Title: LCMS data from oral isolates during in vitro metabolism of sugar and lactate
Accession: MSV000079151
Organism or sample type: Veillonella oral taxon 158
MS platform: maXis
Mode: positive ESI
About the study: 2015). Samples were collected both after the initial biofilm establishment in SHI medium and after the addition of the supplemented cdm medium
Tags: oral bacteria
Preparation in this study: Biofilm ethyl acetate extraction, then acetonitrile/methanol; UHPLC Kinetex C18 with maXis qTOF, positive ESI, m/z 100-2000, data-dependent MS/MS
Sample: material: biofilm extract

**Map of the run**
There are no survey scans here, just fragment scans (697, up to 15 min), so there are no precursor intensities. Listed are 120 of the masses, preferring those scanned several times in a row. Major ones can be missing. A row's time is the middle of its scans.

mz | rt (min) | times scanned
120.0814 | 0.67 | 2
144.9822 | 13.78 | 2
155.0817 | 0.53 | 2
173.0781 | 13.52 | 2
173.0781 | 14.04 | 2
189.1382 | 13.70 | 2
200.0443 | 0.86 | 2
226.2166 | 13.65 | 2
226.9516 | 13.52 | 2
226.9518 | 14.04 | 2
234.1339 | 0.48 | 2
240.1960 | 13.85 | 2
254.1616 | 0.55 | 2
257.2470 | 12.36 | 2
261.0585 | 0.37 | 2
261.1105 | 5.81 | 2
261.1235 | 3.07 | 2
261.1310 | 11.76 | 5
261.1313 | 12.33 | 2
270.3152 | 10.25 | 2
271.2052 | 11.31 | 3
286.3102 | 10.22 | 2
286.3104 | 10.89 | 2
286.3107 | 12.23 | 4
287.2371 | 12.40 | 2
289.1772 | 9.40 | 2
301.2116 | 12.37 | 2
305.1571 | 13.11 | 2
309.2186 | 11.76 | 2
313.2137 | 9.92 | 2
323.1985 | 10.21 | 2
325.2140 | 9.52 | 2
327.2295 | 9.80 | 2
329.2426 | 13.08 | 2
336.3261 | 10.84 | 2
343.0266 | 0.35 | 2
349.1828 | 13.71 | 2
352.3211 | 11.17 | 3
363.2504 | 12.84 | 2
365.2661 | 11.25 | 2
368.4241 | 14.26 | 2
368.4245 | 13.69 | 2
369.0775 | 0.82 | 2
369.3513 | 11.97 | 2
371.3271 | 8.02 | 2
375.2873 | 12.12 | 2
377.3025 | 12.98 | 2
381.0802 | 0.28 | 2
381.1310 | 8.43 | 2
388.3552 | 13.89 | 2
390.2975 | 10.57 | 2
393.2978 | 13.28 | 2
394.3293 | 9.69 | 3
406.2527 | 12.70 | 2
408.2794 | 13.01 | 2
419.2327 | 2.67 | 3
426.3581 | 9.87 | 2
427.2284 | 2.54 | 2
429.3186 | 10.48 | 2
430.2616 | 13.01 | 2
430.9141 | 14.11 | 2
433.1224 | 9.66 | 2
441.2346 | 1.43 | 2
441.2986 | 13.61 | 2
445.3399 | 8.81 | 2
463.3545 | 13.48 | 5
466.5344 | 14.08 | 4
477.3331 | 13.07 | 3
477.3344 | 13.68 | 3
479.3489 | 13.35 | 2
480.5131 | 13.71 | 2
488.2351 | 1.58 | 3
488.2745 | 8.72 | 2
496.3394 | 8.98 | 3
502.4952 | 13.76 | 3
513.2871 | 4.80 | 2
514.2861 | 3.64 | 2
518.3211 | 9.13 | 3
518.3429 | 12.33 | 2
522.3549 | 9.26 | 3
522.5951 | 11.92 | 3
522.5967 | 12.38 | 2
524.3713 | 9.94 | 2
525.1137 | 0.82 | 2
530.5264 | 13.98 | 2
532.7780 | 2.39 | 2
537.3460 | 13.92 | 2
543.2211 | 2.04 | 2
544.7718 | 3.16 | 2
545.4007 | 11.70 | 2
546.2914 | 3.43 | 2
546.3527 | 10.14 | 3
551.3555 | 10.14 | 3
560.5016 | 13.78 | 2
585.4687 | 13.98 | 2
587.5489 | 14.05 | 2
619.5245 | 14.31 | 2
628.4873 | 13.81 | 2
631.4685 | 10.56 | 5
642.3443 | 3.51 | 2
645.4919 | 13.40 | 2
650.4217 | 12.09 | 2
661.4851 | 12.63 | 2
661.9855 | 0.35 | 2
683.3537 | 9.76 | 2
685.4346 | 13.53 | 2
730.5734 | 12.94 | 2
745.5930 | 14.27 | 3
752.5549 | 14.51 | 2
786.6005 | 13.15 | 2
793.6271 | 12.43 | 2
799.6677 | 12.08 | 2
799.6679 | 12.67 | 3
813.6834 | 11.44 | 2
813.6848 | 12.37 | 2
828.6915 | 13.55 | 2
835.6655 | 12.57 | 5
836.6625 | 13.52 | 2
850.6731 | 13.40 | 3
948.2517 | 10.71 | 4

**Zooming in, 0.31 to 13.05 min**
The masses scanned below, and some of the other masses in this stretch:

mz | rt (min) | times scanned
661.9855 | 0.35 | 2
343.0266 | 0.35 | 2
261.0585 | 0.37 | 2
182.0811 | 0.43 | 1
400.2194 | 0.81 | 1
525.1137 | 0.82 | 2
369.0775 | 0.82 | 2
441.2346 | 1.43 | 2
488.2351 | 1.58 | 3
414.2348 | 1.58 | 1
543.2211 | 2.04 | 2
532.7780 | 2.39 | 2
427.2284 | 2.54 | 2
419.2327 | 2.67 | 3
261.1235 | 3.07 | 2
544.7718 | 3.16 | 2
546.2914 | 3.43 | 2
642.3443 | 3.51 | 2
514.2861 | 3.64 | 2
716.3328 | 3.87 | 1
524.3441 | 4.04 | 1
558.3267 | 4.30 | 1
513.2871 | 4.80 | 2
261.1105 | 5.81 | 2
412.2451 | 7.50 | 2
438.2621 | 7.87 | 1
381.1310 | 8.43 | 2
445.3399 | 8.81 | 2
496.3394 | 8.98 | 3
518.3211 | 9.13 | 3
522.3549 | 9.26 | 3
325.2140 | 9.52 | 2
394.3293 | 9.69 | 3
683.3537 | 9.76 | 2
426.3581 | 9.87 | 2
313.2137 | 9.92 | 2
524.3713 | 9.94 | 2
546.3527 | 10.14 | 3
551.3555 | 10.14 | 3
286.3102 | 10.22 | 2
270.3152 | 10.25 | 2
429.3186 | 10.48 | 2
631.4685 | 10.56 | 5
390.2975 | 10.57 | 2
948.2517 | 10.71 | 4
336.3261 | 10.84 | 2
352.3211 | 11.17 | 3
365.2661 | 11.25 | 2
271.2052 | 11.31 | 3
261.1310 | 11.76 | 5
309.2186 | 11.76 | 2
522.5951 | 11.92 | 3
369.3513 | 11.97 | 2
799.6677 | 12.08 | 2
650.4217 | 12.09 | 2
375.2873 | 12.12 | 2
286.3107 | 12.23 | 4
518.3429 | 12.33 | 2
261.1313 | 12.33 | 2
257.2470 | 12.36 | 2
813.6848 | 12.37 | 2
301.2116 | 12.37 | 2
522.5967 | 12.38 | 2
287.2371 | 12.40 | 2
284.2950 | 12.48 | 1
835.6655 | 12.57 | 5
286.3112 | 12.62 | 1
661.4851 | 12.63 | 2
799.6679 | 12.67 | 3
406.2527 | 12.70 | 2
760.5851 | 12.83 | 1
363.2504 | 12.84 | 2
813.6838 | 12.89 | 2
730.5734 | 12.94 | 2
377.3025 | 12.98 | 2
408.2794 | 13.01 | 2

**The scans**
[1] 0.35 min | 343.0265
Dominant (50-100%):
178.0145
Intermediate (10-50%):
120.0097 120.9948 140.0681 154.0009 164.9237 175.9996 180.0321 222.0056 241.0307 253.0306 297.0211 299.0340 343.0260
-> Best ion formula, uncertain: C12H11N2O8S+. This scan alone may not settle the call.
Possible structures for C12H10N2O8S [M+H]+ (probability):
  Ranelic acid, N#Cc1c(N(CC(=O)O)CC(=O)O)sc(C(=O)O)c1CC(=O)O: 29%
  other: 71%
Annotated peaks:
  120.0097: C3H6NO2S+
  120.9948: C3H5O3S+
  175.9996: C5H6NO4S+
  222.0056: C6H8NO6S+
  299.0340: C11H11N2O6S+ (loss of CO2)
  343.0260: C12H11N2O8S+ precursor

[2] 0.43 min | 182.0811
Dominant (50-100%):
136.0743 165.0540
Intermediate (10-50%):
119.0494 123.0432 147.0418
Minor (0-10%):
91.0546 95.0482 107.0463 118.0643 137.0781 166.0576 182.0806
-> Composition C9H12NO3+; not identified further. Likely class: Carboxylic acids and derivatives.
Annotated peaks:
  91.0546: C7H7+ (loss of C2H5NO3)
  95.0482: C6H7O+ (loss of C3H5NO2)
  118.0643: C8H8N+ (loss of CH2O2 + H2O)
  119.0494: C8H7O+ (loss of CH5NO2)
  123.0432: C7H7O2+ (loss of C2H5NO)
  136.0743: C8H10NO+ (loss of CH2O2)
  147.0418: C9H7O2+ (loss of H2O + NH3)
  165.0540: C9H9O3+ (loss of NH3)
  182.0806: C9H12NO3+ precursor

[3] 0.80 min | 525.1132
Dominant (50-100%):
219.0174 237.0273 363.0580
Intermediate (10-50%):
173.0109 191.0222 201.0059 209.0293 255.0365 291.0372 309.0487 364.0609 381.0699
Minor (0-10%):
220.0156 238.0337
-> Losses from the precursor: C6H10O5 to 363.0580, C12H20O10 to 201.0059. No confident formula. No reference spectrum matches.

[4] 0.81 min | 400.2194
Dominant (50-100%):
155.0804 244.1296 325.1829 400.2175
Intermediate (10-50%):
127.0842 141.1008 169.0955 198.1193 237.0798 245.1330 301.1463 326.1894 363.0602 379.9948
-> Best ion formula, uncertain: C17H30N5O6+. This scan alone may not settle the call.
Possible structures for C17H29N5O6 [M+H]+ (probability):
  CC(NC(=O)C1CCCN1C(=O)CNC(=O)C(N)C(C)C)C(=O)NCC(=O)O (in silico): 12%
  other: 88%
Annotated peaks:
  141.1008: C7H13N2O+
  155.0804: C7H11N2O2+
  237.0798: C6H13N4O6+
  244.1296: C10H18N3O4+
  325.1829: C15H25N4O4+ (loss of C2H5NO2)
  400.2175: C17H30N5O6+ precursor

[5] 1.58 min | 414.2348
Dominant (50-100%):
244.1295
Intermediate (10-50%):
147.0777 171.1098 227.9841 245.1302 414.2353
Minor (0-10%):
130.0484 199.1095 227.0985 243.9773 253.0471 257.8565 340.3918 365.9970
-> Best ion formula, uncertain: C18H32N5O6+. This scan alone may not settle the call.
Possible structures for C18H31N5O6 [M+H]+ (probability):
  CCC(C)C(NC(=O)CN)C(=O)N1CCCC1C(=O)NC(CCC(N)=O)C(=O)O (in silico): 7%
  CC(C)CC(NC(=O)CN)C(=O)N1CCCC1C(=O)NC(CCC(N)=O)C(=O)O (in silico): 3%
  other: 90%
Annotated peaks:
  147.0777: C5H11N2O3+
  227.0985: C5H15N4O6+
  244.1295: C10H18N3O4+
  414.2353: C18H32N5O6+ precursor

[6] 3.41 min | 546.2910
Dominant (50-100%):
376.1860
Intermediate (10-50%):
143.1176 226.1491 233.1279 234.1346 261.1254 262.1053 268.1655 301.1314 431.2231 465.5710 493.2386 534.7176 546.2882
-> Likely formula C27H39N5O7 ([M+H]+, ion C27H40N5O7+). Likely class: Polypeptides. This scan alone may not settle the call.
Annotated peaks:
  143.1176: C7H15N2O+
  226.1491: C6H20N5O4+
  233.1279: C13H17N2O2+
  268.1655: C13H22N3O3+
  301.1314: C15H17N4O3+
  431.2231: C22H31N4O5+
  493.2386: C27H33N4O5+ (loss of 2 H2O + NH3)
  546.2882: C27H40N5O7+ precursor

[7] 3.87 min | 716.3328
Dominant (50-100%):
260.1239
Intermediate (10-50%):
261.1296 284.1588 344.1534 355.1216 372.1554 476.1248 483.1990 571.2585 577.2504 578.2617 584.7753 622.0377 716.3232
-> Candidate ion formulas, none certain: C30H54NO18+, score 0.18; C37H50NO13+, score 0.09. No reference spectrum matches.

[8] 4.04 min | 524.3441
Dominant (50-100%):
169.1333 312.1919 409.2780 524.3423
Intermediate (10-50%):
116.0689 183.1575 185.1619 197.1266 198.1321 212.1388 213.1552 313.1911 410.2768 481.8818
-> Likely formula C26H45N5O6 ([M+H]+, ion C26H46N5O6+). Likely class: Polypeptides. This scan alone may not settle the call.
Possible structures for C26H45N5O6 [M+H]+ (probability):
  CC(C)CC(NC(=O)C(N)C(C)C)C(=O)N1CCCC1C(=O)NC(C(=O)N1CCCC1C(=O)O)C(C)C: 11%
  CCC(C)C(NC(=O)C(N)C(C)C)C(=O)N1CCCC1C(=O)NC(C(=O)N1CCCC1C(=O)O)C(C)C (in silico): 3%
  other: 86%
Annotated peaks:
  169.1333: C9H17N2O+
  198.1321: C8H16N5O+
  212.1388: C10H18N3O2+
  312.1919: C15H26N3O4+
  409.2780: C21H37N4O4+
  524.3423: C26H46N5O6+ precursor

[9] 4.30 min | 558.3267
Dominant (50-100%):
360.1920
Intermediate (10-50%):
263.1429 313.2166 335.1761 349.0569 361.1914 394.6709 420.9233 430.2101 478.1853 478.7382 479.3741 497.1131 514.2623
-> Candidate ion formulas, none certain: C35H44NO5+, score 0.10. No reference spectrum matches.

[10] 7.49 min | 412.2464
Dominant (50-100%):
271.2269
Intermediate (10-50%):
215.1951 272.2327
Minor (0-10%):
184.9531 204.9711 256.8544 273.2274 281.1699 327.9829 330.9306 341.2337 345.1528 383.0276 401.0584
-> Lipid: LPE 13:0 (C18H38NO7P, [M+H]+). Branching and the place of the chain on the backbone are not determined.
Annotated peaks:
  271.2269: C16H31O3+

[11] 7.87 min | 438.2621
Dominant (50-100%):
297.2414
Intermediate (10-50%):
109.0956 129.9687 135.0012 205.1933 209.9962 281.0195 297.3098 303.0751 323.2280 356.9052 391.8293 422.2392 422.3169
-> Lipid: LPE 15:1 (C20H40NO7P, [M+H]+). The chain is known only by its carbons and double bonds.
Annotated peaks:
  129.9687: C3HNO3P+
  205.1933: C15H25+
  297.2414: C18H33O3+

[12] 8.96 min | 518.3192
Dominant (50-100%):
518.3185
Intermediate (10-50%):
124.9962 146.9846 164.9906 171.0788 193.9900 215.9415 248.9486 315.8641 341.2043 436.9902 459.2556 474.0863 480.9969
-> Best ion formula, uncertain: C24H50NNaO7P+. This scan alone may not settle the call. Some main peaks are unassigned, so the spectrum may be mixed.

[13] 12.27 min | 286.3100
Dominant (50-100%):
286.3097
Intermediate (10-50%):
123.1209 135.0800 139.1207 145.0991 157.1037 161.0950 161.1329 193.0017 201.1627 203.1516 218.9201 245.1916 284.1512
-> Best ion formula, uncertain: C18H40NO+. This scan alone may not settle the call. Some main peaks are unassigned, so the spectrum may be mixed.

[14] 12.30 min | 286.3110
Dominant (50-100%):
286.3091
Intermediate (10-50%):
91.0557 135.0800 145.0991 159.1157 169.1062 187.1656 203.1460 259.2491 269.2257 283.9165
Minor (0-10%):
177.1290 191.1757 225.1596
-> Best ion formula, uncertain: C18H40NO+. This scan alone may not settle the call.

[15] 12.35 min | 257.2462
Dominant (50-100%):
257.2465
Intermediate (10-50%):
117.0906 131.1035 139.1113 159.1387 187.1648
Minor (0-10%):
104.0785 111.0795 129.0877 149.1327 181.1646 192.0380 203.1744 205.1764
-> Composition C16H33O2+; not identified further. This scan alone may not settle the call.

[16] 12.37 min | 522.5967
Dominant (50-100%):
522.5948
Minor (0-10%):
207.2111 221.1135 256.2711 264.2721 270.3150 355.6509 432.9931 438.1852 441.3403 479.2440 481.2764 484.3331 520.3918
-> Best ion formula, uncertain: C36H76N+. This scan alone may not settle the call.

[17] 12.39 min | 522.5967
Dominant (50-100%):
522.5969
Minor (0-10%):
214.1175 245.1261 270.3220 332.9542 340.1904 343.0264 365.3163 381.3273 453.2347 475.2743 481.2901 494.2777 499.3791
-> Best ion formula, uncertain: C36H76N+. This scan alone may not settle the call.

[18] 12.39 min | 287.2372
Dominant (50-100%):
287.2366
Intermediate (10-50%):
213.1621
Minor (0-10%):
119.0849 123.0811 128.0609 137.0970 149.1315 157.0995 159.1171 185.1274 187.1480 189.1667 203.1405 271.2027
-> Best ion formula, uncertain: C20H31O+.
Possible structures for C20H30O [M+H]+ (probability):
  Dextropimarinal, C=CC1(C)C=C2CCC3C(C)(C=O)CCCC3(C)C2CC1: 6%
  Abietal, CC(C)C1=CC2=CCC3C(C)(C=O)CCCC3(C)C2CC1: 6%
  C=C1CCC2C1C1CC(C(C)CC(=O)C=C(C)C)CC21C: 3%
  other: 85%
Annotated peaks:
  119.0849: C9H11+
  123.0811: C8H11O+
  137.0970: C9H13O+
  149.1315: C11H17+
  157.0995: C12H13+
  159.1171: C12H15+
  187.1480: C14H19+
  203.1405: C14H19O+ (loss of C6H12)
  213.1621: C16H21+ (loss of C4H10O)
  271.2027: C19H27O+ (loss of CH4)
  287.2366: C20H31O+ precursor

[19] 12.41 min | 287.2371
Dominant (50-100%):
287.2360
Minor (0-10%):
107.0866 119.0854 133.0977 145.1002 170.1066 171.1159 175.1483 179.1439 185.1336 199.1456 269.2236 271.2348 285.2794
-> Composition C20H31O+; not identified further.
Annotated peaks:
  107.0866: C8H11+
  119.0854: C9H11+
  145.1002: C11H13+
  171.1159: C13H15+
  175.1483: C13H19+
  179.1439: C12H19O+
  185.1336: C14H17+
  199.1456: C15H19+ (loss of C5H12O)
  269.2236: C20H29+ (loss of H2O)
  287.2360: C20H31O+ precursor

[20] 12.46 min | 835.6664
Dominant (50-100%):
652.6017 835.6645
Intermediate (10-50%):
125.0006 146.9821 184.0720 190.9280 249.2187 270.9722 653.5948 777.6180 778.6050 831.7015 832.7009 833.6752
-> A weak lead: SM 44:4;O3, C49H93N2O7P, [M+H-H2O]+. This scan alone may not settle the call.
Annotated peaks:
  125.0006: C2H6O4P+
  146.9821: C4H4O4P+
  184.0720: C5H15NO4P+
  652.6017: C44H78NO2+
  778.6050: C46H85NO6P+ (loss of C3H7N)
  835.6645: C49H92N2O6P+ precursor

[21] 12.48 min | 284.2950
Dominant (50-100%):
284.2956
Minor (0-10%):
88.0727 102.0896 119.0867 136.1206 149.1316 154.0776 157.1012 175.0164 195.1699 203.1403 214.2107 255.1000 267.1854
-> Best ion formula, uncertain: C18H38NO+.

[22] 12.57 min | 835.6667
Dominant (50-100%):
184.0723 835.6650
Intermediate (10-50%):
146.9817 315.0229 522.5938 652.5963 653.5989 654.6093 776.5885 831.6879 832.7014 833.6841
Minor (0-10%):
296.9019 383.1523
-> Best ion formula, uncertain: C47H93N2NaO6P+.
Annotated peaks:
  522.5938: C36H76N+
  776.5885: C44H84NNaO6P+ (loss of C3H9N)
  835.6650: C47H93N2NaO6P+ precursor

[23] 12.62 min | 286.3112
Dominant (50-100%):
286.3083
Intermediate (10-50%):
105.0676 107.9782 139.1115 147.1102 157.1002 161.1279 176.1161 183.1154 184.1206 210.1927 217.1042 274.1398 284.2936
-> Best ion formula, uncertain: C18H40NO+. This scan alone may not settle the call. Some main peaks are unassigned, so the spectrum may be mixed.

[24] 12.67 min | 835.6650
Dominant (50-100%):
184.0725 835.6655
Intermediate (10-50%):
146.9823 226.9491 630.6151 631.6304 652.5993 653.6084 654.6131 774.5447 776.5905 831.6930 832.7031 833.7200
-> Best ion formula, uncertain: C49H92N2O6P+. This scan alone may not settle the call.

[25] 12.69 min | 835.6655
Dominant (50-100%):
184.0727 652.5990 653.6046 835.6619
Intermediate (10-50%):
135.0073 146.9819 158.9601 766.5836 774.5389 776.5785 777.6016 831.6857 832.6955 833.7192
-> Best ion formula, uncertain: C49H92N2O6P+. This scan alone may not settle the call.

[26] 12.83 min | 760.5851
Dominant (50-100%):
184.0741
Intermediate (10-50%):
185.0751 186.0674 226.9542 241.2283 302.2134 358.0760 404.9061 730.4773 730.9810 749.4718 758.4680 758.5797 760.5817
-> Likely the lipid PC 34:1 (C42H82NO8P, [M+H]+).

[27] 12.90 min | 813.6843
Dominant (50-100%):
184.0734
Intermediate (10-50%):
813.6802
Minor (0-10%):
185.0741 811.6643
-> Likely formula C47H93N2O6P ([M+H]+, ion C47H94N2O6P+). Likely class: Sphingolipids.

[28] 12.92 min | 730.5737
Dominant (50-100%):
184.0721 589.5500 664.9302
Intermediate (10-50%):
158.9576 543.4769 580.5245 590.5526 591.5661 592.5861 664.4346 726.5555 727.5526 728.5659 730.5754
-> Best ion formula, uncertain: C41H81NO7P+.

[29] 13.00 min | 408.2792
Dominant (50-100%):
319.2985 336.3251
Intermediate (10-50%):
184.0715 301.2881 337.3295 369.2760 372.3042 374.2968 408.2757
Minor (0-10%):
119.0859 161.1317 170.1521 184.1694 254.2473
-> No confident formula. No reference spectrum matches.

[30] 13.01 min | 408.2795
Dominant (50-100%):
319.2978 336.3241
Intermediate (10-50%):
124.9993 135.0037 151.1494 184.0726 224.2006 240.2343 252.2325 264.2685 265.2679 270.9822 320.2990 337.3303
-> Small ions: 151.1494 C11H19+. No confident formula. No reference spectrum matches.

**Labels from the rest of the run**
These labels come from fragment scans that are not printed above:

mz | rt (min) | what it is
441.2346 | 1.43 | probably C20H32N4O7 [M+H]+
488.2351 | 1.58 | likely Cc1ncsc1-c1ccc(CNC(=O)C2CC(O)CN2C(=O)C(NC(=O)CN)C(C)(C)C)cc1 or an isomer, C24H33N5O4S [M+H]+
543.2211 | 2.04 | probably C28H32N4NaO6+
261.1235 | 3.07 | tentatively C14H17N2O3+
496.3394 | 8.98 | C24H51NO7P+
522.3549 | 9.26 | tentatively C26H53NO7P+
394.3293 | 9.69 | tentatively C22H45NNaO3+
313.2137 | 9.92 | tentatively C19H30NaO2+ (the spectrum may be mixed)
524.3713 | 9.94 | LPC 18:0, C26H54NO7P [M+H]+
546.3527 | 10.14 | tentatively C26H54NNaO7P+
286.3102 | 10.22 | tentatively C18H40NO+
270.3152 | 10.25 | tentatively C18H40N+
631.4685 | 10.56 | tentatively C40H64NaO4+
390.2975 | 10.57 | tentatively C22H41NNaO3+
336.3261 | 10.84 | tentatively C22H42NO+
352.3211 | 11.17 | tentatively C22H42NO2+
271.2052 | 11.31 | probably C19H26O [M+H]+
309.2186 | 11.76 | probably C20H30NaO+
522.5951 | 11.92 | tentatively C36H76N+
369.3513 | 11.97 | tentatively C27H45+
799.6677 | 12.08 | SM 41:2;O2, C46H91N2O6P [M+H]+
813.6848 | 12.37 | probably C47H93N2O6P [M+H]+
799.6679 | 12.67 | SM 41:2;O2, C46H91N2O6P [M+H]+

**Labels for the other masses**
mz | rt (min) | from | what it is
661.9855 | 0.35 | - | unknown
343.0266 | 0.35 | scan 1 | tentatively C12H11N2O8S+
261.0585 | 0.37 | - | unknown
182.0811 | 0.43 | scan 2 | C9H12NO3+
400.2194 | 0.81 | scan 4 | tentatively C17H30N5O6+
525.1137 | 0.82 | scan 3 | unknown
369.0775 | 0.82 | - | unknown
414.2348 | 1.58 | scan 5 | tentatively C18H32N5O6+
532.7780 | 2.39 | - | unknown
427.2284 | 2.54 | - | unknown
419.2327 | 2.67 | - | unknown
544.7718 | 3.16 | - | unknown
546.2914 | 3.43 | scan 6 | probably C27H39N5O7 [M+H]+
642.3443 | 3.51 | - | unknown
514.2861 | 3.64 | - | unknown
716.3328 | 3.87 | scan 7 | unknown
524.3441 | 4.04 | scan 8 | probably C26H45N5O6 [M+H]+
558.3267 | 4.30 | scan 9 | unknown
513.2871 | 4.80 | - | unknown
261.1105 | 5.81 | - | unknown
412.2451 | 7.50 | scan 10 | LPE 13:0, C18H38NO7P [M+H]+
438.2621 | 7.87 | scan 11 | LPE 15:1, C20H40NO7P [M+H]+
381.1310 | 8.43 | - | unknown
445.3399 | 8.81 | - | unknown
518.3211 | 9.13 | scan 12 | tentatively C24H50NNaO7P+ (the spectrum may be mixed)
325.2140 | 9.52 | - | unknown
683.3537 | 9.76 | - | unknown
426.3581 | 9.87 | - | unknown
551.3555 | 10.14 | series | probably an ethoxylated polymer, in a series with steps of C2H4O
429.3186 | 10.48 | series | probably an ethoxylated polymer, in a series with steps of C2H4O
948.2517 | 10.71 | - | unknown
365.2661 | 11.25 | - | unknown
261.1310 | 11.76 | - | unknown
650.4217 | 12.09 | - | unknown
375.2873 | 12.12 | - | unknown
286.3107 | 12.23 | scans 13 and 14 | tentatively C18H40NO+ (the spectrum may be mixed)
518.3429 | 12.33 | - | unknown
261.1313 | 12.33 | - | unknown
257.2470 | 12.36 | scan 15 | probably C16H33O2+
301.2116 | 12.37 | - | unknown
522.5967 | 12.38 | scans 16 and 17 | tentatively C36H76N+
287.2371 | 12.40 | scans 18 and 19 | tentatively C20H31O+
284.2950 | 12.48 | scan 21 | tentatively C18H38NO+
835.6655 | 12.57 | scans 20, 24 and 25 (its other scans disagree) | tentatively SM 44:4;O3, C49H93N2O7P [M+H-H2O]+
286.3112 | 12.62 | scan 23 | tentatively C18H40NO+ (the spectrum may be mixed)
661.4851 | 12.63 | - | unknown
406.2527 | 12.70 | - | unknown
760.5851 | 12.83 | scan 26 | likely PC 34:1, C42H82NO8P [M+H]+
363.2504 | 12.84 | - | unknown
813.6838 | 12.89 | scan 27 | probably C47H93N2O6P [M+H]+
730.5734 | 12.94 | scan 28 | tentatively C41H81NO7P+
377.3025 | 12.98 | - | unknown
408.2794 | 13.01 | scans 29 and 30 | unknown